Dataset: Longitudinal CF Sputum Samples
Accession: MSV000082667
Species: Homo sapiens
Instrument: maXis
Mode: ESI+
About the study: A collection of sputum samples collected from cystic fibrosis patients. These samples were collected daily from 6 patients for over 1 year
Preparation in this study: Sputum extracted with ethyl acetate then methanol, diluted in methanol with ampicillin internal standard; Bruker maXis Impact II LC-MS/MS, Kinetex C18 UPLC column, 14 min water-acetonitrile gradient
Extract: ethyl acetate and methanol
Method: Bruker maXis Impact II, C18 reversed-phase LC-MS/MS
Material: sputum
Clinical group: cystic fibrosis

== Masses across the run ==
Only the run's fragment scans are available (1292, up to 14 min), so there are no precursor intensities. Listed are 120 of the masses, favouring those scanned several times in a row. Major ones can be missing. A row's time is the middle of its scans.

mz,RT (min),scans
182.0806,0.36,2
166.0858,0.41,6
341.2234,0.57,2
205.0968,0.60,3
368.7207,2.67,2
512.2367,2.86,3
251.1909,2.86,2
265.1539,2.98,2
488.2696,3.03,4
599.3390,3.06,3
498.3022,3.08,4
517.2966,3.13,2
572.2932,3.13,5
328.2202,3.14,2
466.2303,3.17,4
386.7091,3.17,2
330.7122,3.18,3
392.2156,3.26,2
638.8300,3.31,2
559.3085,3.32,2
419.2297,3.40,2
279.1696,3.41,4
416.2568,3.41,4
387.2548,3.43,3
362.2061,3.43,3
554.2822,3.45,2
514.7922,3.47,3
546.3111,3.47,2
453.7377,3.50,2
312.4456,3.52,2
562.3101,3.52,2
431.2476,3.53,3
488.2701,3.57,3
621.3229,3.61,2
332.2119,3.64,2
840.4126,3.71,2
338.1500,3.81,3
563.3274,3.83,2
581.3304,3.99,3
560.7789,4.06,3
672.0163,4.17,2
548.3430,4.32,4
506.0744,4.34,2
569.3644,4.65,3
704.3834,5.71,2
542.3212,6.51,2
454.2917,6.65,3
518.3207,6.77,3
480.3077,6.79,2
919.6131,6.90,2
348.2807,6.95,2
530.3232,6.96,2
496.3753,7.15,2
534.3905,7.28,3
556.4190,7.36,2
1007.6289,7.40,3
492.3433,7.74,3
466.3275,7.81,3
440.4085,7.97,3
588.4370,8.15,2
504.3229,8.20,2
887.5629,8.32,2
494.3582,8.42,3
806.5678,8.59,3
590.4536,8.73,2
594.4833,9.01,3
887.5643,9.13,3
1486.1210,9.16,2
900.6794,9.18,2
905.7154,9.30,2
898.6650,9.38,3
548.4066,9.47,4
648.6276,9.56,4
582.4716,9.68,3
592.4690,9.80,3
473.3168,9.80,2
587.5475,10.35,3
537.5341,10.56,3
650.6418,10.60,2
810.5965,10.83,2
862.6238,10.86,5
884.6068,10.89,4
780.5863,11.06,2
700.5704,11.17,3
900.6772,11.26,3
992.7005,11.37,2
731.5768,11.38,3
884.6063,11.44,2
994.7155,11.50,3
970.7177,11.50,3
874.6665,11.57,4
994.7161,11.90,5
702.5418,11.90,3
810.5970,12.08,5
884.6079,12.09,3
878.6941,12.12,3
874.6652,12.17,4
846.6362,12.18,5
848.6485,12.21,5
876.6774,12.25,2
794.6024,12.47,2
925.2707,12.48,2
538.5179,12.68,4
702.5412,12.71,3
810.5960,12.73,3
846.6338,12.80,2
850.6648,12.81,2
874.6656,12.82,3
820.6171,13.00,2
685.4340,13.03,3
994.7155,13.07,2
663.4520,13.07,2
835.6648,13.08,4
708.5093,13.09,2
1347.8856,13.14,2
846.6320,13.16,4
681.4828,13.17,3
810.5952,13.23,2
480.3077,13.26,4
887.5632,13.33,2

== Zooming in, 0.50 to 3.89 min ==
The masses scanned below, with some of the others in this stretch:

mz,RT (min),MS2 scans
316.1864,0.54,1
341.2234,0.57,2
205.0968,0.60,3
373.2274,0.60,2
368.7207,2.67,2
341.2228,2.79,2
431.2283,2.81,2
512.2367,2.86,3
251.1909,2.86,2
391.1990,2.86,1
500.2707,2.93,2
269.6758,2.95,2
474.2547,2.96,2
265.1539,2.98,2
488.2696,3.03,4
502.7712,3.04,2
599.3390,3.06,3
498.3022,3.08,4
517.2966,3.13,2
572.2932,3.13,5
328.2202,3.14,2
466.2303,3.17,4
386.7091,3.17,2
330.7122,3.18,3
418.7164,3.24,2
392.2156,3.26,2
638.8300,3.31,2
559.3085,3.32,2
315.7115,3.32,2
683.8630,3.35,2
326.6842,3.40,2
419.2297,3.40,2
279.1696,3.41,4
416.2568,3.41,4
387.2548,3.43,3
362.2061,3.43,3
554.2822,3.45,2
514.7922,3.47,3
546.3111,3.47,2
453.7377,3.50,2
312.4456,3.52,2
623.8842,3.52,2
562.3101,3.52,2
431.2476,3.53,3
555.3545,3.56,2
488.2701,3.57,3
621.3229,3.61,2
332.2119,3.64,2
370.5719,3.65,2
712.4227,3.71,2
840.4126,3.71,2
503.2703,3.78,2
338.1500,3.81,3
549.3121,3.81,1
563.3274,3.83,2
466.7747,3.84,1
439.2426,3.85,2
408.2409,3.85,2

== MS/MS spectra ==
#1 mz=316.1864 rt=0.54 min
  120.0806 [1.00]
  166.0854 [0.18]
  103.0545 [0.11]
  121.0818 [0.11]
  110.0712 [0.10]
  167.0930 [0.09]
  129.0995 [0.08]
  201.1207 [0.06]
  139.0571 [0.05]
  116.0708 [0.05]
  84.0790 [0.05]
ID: Small ions: 120.0806 C8H10N+, 116.0708 C5H10NO2+, 110.0712 C5H8N3+, 103.0545 C8H7+. Ranked ion formulas (unconfirmed): C14H26N3O5+, score 0.08. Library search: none.

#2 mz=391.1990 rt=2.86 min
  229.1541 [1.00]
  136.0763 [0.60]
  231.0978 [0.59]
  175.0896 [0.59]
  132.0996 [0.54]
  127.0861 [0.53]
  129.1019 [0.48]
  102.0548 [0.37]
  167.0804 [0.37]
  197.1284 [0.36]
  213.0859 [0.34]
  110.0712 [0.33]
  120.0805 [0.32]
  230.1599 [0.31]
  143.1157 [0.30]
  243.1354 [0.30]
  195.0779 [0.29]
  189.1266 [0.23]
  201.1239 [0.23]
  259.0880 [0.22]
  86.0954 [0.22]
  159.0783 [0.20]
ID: Small ions: 129.1019 C6H13N2O+, 127.0861 C6H11N2O+, 120.0805 C8H10N+, 110.0712 C5H8N3+, 102.0548 C4H8NO2+. Formula: undetermined. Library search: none.

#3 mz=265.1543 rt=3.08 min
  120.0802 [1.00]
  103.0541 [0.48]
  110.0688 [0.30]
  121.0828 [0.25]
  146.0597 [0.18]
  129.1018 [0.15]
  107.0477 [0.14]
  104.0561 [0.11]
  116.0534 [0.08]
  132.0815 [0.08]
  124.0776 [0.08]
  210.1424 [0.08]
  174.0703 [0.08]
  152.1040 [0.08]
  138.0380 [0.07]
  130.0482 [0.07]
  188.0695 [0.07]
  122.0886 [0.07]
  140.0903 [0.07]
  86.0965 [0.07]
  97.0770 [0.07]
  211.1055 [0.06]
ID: C14H21N2O3+; most likely C14H20N2O3 as [M+H]+. No structure assigned. Class: Carboxylic acids and derivatives.
Peak assignments:
- m/z 86.0965 C5H12N+ loss of C9H9NO3
- m/z 103.0541 C8H7+ loss of C6H14N2O3
- m/z 120.0802 C8H10N+ loss of C6H11NO3
- m/z 129.1018 C6H13N2O+ loss of C8H8O2
- m/z 146.0597 C9H8NO+ loss of C5H13NO2
- m/z 188.0695 C11H10NO2+

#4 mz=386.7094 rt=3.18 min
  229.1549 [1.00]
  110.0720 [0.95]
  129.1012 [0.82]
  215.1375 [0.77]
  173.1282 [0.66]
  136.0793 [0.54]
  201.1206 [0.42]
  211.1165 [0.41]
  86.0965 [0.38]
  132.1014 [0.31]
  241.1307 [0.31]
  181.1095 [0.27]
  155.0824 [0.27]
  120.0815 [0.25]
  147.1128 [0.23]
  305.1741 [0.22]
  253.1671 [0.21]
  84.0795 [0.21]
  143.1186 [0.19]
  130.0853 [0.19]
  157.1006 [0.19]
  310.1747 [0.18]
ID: Small ions: 173.1282 C8H17N2O2+, 157.1006 C12H13+, 147.1128 C6H15N2O2+, 132.1014 C6H14NO2+, 86.0965 C5H12N+. Formula: undetermined. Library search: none.

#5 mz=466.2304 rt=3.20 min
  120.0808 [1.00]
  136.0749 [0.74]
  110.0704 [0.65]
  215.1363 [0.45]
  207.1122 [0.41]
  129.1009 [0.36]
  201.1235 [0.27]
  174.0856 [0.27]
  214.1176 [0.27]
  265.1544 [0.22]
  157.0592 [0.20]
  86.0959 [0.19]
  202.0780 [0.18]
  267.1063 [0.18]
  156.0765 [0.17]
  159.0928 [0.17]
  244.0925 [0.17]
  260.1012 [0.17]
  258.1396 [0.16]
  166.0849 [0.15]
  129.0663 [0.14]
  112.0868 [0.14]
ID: Tentative composition C21H32N5O7+. This scan alone may not settle the call.
Possible structures for C21H31N5O7 [M+H]+ (probability):
- 10% CC(C)C(NC(=O)C(Cc1ccccc1)NC(=O)C(CO)NC(=O)C(N)CC(N)=O)C(=O)O (in silico)
- 90% not listed
Peak assignments:
- m/z 86.0959 C5H12N+
- m/z 110.0704 C5H8N3+
- m/z 112.0868 C5H10N3+
- m/z 120.0808 C8H10N+
- m/z 129.0663 C5H9N2O2+
- m/z 136.0749 C8H10NO+
- m/z 156.0765 C6H10N3O2+
- m/z 166.0849 C9H12NO2+
- m/z 201.1235 C9H17N2O3+
- m/z 207.1122 C11H15N2O2+
- m/z 214.1176 C9H16N3O3+
- m/z 244.0925 C9H14N3O5+
- m/z 258.1396 C6H20N5O6+
- m/z 260.1012 C13H14N3O3+
- m/z 265.1544 C14H21N2O3+

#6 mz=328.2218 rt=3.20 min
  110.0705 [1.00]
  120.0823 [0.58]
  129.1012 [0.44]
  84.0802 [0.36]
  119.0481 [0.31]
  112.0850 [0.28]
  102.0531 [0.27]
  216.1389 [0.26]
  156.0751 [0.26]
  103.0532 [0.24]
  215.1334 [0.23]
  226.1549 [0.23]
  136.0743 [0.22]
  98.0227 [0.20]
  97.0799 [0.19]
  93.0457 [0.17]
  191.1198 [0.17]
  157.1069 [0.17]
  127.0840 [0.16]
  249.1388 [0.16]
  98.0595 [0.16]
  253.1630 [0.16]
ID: The ion is C16H30N3O4+. This scan alone may not settle the call.

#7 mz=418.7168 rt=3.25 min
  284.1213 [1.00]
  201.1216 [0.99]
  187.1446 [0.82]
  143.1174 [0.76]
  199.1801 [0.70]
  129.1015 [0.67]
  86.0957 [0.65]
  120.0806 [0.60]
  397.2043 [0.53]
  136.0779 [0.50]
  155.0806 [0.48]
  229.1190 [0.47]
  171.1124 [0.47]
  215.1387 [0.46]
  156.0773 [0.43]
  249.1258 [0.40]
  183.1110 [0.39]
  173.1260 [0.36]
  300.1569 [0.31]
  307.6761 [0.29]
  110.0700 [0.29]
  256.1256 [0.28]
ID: Small ions: 171.1124 C8H15N2O2+, 143.1174 C7H15N2O+, 120.0806 C8H10N+, 86.0957 C5H12N+. Formula: undetermined. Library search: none.

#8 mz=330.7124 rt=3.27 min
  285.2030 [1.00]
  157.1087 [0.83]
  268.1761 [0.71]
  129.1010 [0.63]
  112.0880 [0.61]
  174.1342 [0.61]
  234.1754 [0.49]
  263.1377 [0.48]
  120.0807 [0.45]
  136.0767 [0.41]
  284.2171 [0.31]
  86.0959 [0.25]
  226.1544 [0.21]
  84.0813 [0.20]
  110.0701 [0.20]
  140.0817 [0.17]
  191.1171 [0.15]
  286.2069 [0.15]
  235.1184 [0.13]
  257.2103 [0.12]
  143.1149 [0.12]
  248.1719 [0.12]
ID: Small ions: 120.0807 C8H10N+, 86.0959 C5H12N+. Formula: undetermined. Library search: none.

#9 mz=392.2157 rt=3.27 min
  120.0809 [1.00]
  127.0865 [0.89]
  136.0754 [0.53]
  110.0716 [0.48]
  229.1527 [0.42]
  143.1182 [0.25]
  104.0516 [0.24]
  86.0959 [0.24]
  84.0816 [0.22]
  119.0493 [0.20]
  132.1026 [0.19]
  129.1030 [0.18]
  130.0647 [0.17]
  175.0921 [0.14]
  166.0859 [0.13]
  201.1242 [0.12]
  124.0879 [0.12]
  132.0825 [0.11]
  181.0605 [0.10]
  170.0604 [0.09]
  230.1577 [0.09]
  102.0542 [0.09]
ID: Tentatively Tyr-Ile-Pro, CCC(C)C(NC(=O)C(N)Cc1ccc(O)cc1)C(=O)N1CCCC1C(=O)O or a related isomer (C20H29N3O5, [M+H]+). Class: Carboxylic acids and derivatives. This scan alone may not settle the call.
Possible structures for C20H29N3O5 [M+H]+ (probability):
- 13% Tyr-Ile-Pro, CCC(C)C(NC(=O)C(N)Cc1ccc(O)cc1)C(=O)N1CCCC1C(=O)O
- 10% Leu-Tyr-Pro, CC(C)CC(N)C(=O)NC(Cc1ccc(O)cc1)C(=O)N1CCCC1C(=O)O
- 7% Tyr-Leu-Pro, CC(C)CC(NC(=O)C(N)Cc1ccc(O)cc1)C(=O)N1CCCC1C(=O)O
- 3% Ile-Tyr-Pro, CCC(C)C(N)C(=O)NC(Cc1ccc(O)cc1)C(=O)N1CCCC1C(=O)O
- 67% not listed
Peak assignments:
- m/z 86.0959 C5H12N+
- m/z 102.0542 C4H8NO2+
- m/z 110.0716 C5H8N3+
- m/z 119.0493 C8H7O+
- m/z 120.0809 C8H10N+
- m/z 127.0865 C6H11N2O+
- m/z 130.0647 C9H8N+
- m/z 136.0754 C8H10NO+
- m/z 143.1182 C7H15N2O+
- m/z 166.0859 C9H12NO2+
- m/z 170.0604 C11H8NO+
- m/z 181.0605 C8H9N2O3+

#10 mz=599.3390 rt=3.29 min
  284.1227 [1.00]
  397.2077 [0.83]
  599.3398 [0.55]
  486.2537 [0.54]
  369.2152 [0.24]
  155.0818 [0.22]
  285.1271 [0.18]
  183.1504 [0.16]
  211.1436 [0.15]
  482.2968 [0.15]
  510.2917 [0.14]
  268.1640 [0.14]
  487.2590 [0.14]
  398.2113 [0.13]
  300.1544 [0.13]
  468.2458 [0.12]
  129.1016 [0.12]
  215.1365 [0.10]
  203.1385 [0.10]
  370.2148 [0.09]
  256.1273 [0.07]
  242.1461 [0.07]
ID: C27H47N6O9+; most likely C27H46N6O9 as [M+H]+. No structure assigned.
Peak assignments:
- m/z 129.1016 C6H13N2O+
- m/z 155.0818 C7H11N2O2+
- m/z 203.1385 C9H19N2O3+
- m/z 211.1436 C11H19N2O2+
- m/z 242.1461 C6H20N5O5+
- m/z 268.1640 C13H22N3O3+
- m/z 284.1227 C12H18N3O5+
- m/z 300.1544 C13H22N3O5+
- m/z 369.2152 C19H31NO6+•
- m/z 397.2077 C18H29N4O6+
- m/z 482.2968 C23H40N5O6+ loss of C4H7NO3
- m/z 486.2537 C21H36N5O8+ loss of C6H11NO
- m/z 510.2917 C24H40N5O7+ loss of C3H7NO2
- m/z 599.3398 C27H47N6O9+ precursor

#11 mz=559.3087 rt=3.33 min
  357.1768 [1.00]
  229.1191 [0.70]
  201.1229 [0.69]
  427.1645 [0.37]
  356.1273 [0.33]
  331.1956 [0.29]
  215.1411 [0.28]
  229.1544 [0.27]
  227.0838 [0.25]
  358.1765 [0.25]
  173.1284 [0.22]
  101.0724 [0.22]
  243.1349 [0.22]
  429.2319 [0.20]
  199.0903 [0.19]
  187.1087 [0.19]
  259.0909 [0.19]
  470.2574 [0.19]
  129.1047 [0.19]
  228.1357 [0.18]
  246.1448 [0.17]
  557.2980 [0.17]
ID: Tentative composition C24H43N6O9+. This scan alone may not settle the call.
Peak assignments:
- m/z 173.1284 C8H17N2O2+
- m/z 201.1229 C9H17N2O3+
- m/z 215.1411 C13H17N3+•
- m/z 229.1191 C11H13N6+
- m/z 229.1544 C11H21N2O3+
- m/z 243.1349 C12H15N6+
- m/z 246.1448 C10H20N3O4+
- m/z 259.0909 C10H15N2O6+
- m/z 331.1956 C14H27N4O5+
- m/z 357.1768 C15H25N4O6+
- m/z 429.2319 C19H33N4O7+ loss of C5H10N2O2

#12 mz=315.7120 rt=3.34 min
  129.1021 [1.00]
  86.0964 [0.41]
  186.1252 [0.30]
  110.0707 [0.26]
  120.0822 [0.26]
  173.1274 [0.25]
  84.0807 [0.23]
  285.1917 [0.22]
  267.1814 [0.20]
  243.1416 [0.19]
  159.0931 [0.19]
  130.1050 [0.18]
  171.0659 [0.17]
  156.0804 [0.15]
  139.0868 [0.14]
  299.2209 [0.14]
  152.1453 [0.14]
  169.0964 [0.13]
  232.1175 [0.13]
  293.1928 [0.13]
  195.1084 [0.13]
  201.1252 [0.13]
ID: Small ions: 110.0707 C5H8N3+, 86.0964 C5H12N+, 84.0807 C5H10N+. Formula: undetermined. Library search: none.

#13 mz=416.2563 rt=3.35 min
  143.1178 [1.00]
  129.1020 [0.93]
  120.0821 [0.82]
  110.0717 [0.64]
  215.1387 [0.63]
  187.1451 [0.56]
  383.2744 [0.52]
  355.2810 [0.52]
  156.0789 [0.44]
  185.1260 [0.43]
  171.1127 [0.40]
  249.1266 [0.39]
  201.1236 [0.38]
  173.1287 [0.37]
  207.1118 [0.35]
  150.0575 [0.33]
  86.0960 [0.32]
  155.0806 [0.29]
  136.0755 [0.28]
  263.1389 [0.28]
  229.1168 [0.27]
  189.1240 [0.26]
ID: Small ions: 171.1127 C8H15N2O2+, 143.1178 C7H15N2O+, 136.0755 C8H10NO+, 129.1020 C6H13N2O+, 86.0960 C5H12N+. Formula: undetermined. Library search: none.

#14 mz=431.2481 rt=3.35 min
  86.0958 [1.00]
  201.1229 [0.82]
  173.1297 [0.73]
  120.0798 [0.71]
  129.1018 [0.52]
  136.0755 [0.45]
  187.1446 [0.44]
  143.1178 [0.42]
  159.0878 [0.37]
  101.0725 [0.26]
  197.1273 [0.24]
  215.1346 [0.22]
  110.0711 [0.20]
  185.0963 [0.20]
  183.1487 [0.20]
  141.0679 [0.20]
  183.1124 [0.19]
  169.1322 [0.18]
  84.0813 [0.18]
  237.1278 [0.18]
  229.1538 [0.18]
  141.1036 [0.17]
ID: Small ions: 143.1178 C7H15N2O+, 136.0755 C8H10NO+, 129.1018 C6H13N2O+, 120.0798 C8H10N+, 110.0711 C5H8N3+, 86.0958 C5H12N+, 84.0813 C5H10N+. Formula: undetermined. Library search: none.

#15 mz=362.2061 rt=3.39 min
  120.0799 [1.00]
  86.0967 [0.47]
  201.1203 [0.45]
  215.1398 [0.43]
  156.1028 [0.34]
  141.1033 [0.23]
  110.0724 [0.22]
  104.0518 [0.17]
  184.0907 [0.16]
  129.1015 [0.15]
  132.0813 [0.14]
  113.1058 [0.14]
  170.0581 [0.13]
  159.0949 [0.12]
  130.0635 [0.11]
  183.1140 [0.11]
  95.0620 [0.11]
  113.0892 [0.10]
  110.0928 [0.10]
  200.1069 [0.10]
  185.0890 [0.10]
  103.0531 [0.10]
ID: C19H28N3O4+; most likely C19H27N3O4 as [M+H]+. No structure assigned.

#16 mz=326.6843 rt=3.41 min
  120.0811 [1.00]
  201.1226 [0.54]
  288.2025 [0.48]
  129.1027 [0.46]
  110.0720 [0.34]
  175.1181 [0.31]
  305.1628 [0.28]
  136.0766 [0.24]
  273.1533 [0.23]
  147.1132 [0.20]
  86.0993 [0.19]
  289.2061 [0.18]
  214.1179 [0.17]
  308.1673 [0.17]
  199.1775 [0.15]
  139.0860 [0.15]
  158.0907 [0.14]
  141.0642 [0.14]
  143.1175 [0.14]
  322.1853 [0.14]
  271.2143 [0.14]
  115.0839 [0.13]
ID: Small ions: 120.0811 C8H10N+. Formula: undetermined. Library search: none.

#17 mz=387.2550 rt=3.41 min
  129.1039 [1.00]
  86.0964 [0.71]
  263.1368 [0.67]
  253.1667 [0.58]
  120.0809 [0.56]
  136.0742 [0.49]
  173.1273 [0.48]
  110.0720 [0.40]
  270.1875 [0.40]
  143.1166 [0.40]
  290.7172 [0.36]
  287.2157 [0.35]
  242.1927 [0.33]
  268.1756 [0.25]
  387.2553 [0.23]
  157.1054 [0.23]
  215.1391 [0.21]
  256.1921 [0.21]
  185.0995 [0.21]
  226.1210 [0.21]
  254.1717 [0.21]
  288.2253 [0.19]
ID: Small ions: 120.0809 C8H10N+, 86.0964 C5H12N+. Formula: undetermined. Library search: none.

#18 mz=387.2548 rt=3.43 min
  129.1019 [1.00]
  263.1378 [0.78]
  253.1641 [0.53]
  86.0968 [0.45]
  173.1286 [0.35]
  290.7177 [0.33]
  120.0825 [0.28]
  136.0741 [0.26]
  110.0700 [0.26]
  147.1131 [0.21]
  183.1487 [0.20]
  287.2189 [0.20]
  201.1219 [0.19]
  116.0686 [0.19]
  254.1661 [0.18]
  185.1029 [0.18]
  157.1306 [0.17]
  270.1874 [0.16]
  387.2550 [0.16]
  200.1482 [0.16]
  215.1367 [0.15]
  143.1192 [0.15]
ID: Small ions: 129.1019 C6H13N2O+, 86.0968 C5H12N+. Formula: undetermined. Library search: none.

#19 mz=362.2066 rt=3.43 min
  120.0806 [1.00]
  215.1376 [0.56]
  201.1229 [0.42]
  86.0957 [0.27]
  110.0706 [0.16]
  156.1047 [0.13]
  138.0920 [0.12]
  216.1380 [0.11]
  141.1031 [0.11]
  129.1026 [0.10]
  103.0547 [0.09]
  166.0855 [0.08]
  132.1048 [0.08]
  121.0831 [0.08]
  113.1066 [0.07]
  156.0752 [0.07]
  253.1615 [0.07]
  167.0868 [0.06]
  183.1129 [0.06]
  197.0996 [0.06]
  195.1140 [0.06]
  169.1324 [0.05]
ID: C19H28N3O4+; most likely C19H27N3O4 as [M+H]+. No structure assigned. This scan alone may not settle the call.
Peak assignments:
- m/z 86.0957 C5H12N+
- m/z 103.0547 C8H7+
- m/z 110.0706 C5H8N3+
- m/z 113.1066 C6H13N2+
- m/z 120.0806 C8H10N+
- m/z 129.1026 C6H13N2O+
- m/z 138.0920 C8H12NO+
- m/z 166.0855 C9H12NO2+ loss of C10H16N2O2
- m/z 169.1324 C9H17N2O+ loss of C10H11NO3
- m/z 183.1129 C9H15N2O2+ loss of C10H13NO2
- m/z 201.1229 C9H17N2O3+ loss of C10H11NO
- m/z 215.1376 C10H19N2O3+ loss of C9H9NO
- m/z 216.1380 C14H18NO+ loss of C5H10N2O3

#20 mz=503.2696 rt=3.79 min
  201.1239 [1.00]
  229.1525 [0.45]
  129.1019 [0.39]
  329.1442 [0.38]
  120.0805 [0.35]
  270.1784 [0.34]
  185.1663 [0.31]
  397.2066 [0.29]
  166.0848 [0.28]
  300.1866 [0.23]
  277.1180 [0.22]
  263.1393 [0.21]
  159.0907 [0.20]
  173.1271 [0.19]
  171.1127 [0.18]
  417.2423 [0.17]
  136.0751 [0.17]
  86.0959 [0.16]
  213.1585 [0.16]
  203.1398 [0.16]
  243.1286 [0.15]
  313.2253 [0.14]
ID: Small ions: 171.1127 C8H15N2O2+, 159.0907 C10H11N2+, 136.0751 C8H10NO+, 129.1019 C6H13N2O+, 120.0805 C8H10N+, 86.0959 C5H12N+. Formula: undetermined. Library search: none.

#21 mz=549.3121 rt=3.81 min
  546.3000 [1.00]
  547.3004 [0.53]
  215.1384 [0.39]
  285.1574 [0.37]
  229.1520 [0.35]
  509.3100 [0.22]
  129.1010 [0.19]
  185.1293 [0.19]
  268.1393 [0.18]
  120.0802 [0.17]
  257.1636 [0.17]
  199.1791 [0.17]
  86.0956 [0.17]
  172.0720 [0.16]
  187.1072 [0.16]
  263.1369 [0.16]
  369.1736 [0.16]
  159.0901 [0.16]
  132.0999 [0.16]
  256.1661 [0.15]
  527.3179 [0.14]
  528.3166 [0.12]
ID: Small ions: 120.0802 C8H10N+, 86.0956 C5H12N+. Formula: undetermined. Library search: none.

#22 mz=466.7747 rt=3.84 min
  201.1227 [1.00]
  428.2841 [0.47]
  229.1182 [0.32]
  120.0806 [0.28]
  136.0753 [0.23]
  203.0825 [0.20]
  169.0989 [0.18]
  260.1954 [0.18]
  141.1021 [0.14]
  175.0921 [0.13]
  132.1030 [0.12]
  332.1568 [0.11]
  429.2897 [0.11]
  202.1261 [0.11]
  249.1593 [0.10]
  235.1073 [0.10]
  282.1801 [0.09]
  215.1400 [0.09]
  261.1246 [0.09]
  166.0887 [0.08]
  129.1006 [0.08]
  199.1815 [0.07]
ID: Small ions: 141.1021 C7H13N2O+, 136.0753 C8H10NO+, 120.0806 C8H10N+. Formula: undetermined. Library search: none.

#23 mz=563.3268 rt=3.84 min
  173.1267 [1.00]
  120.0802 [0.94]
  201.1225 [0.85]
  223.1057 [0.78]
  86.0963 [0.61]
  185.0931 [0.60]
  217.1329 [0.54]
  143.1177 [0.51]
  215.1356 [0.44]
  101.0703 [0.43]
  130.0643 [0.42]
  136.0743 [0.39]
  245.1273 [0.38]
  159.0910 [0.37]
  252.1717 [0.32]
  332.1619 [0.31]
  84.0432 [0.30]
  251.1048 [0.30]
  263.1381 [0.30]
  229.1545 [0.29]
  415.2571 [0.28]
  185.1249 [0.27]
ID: Small ions: 159.0910 C10H11N2+, 143.1177 C7H15N2O+, 130.0643 C9H8N+, 120.0802 C8H10N+, 101.0703 C4H9N2O+, 86.0963 C5H12N+. Formula: undetermined. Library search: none.

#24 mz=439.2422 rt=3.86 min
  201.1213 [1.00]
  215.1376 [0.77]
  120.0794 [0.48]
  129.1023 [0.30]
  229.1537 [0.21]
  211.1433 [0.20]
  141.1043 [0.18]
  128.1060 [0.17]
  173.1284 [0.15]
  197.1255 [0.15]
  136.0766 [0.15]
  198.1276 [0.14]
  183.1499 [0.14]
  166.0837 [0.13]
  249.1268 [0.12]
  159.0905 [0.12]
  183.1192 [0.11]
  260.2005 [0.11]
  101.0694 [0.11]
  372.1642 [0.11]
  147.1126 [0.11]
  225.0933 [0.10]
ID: Small ions: 173.1284 C8H17N2O2+, 159.0905 C10H11N2+, 147.1126 C6H15N2O2+, 129.1023 C6H13N2O+. Formula: undetermined. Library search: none.

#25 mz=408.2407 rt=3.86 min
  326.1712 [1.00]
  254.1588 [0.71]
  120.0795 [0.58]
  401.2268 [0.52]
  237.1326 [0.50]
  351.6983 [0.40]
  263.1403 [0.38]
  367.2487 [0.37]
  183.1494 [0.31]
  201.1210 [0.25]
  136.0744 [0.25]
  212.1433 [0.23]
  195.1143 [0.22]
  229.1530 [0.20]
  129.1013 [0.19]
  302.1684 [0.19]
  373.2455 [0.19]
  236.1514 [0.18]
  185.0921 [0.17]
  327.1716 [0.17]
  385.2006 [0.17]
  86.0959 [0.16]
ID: Small ions: 86.0959 C5H12N+. Formula: undetermined. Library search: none.

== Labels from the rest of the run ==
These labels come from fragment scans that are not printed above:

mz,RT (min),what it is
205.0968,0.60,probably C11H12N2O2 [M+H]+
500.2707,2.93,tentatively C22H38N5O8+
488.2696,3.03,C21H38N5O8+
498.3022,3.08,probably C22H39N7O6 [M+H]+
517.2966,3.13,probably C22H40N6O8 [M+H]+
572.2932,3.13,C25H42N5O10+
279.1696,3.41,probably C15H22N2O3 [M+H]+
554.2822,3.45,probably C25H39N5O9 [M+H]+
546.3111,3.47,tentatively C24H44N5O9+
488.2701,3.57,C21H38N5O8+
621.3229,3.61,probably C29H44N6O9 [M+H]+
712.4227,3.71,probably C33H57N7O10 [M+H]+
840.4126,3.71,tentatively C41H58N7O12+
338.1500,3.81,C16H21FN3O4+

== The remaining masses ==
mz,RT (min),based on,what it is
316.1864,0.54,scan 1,not assigned
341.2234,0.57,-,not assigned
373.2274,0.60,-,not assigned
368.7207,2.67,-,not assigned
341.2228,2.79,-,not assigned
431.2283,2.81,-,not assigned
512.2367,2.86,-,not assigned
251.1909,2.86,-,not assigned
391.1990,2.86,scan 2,not assigned
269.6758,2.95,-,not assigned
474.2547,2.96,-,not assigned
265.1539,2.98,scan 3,probably C14H20N2O3 [M+H]+
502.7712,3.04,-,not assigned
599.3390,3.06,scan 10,probably C27H46N6O9 [M+H]+
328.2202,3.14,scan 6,probably C16H30N3O4+
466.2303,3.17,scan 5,tentatively C21H32N5O7+
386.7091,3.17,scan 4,not assigned
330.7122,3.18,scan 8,not assigned
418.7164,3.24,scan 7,not assigned
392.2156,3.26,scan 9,"tentatively Tyr-Ile-Pro or an isomer, C20H29N3O5 [M+H]+"
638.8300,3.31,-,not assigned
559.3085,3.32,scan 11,tentatively C24H43N6O9+
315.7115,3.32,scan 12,not assigned
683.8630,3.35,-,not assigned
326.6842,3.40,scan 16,not assigned
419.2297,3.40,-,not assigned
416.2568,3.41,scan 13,not assigned
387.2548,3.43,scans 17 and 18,not assigned
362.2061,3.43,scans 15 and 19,probably C19H27N3O4 [M+H]+
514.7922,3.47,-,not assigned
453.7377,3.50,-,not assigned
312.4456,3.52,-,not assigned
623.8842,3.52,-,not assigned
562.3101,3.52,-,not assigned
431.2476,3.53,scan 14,not assigned
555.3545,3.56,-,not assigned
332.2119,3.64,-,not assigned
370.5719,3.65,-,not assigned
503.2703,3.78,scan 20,not assigned
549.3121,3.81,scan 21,not assigned
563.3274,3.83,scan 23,not assigned
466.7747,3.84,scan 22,not assigned
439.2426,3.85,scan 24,not assigned
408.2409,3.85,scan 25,not assigned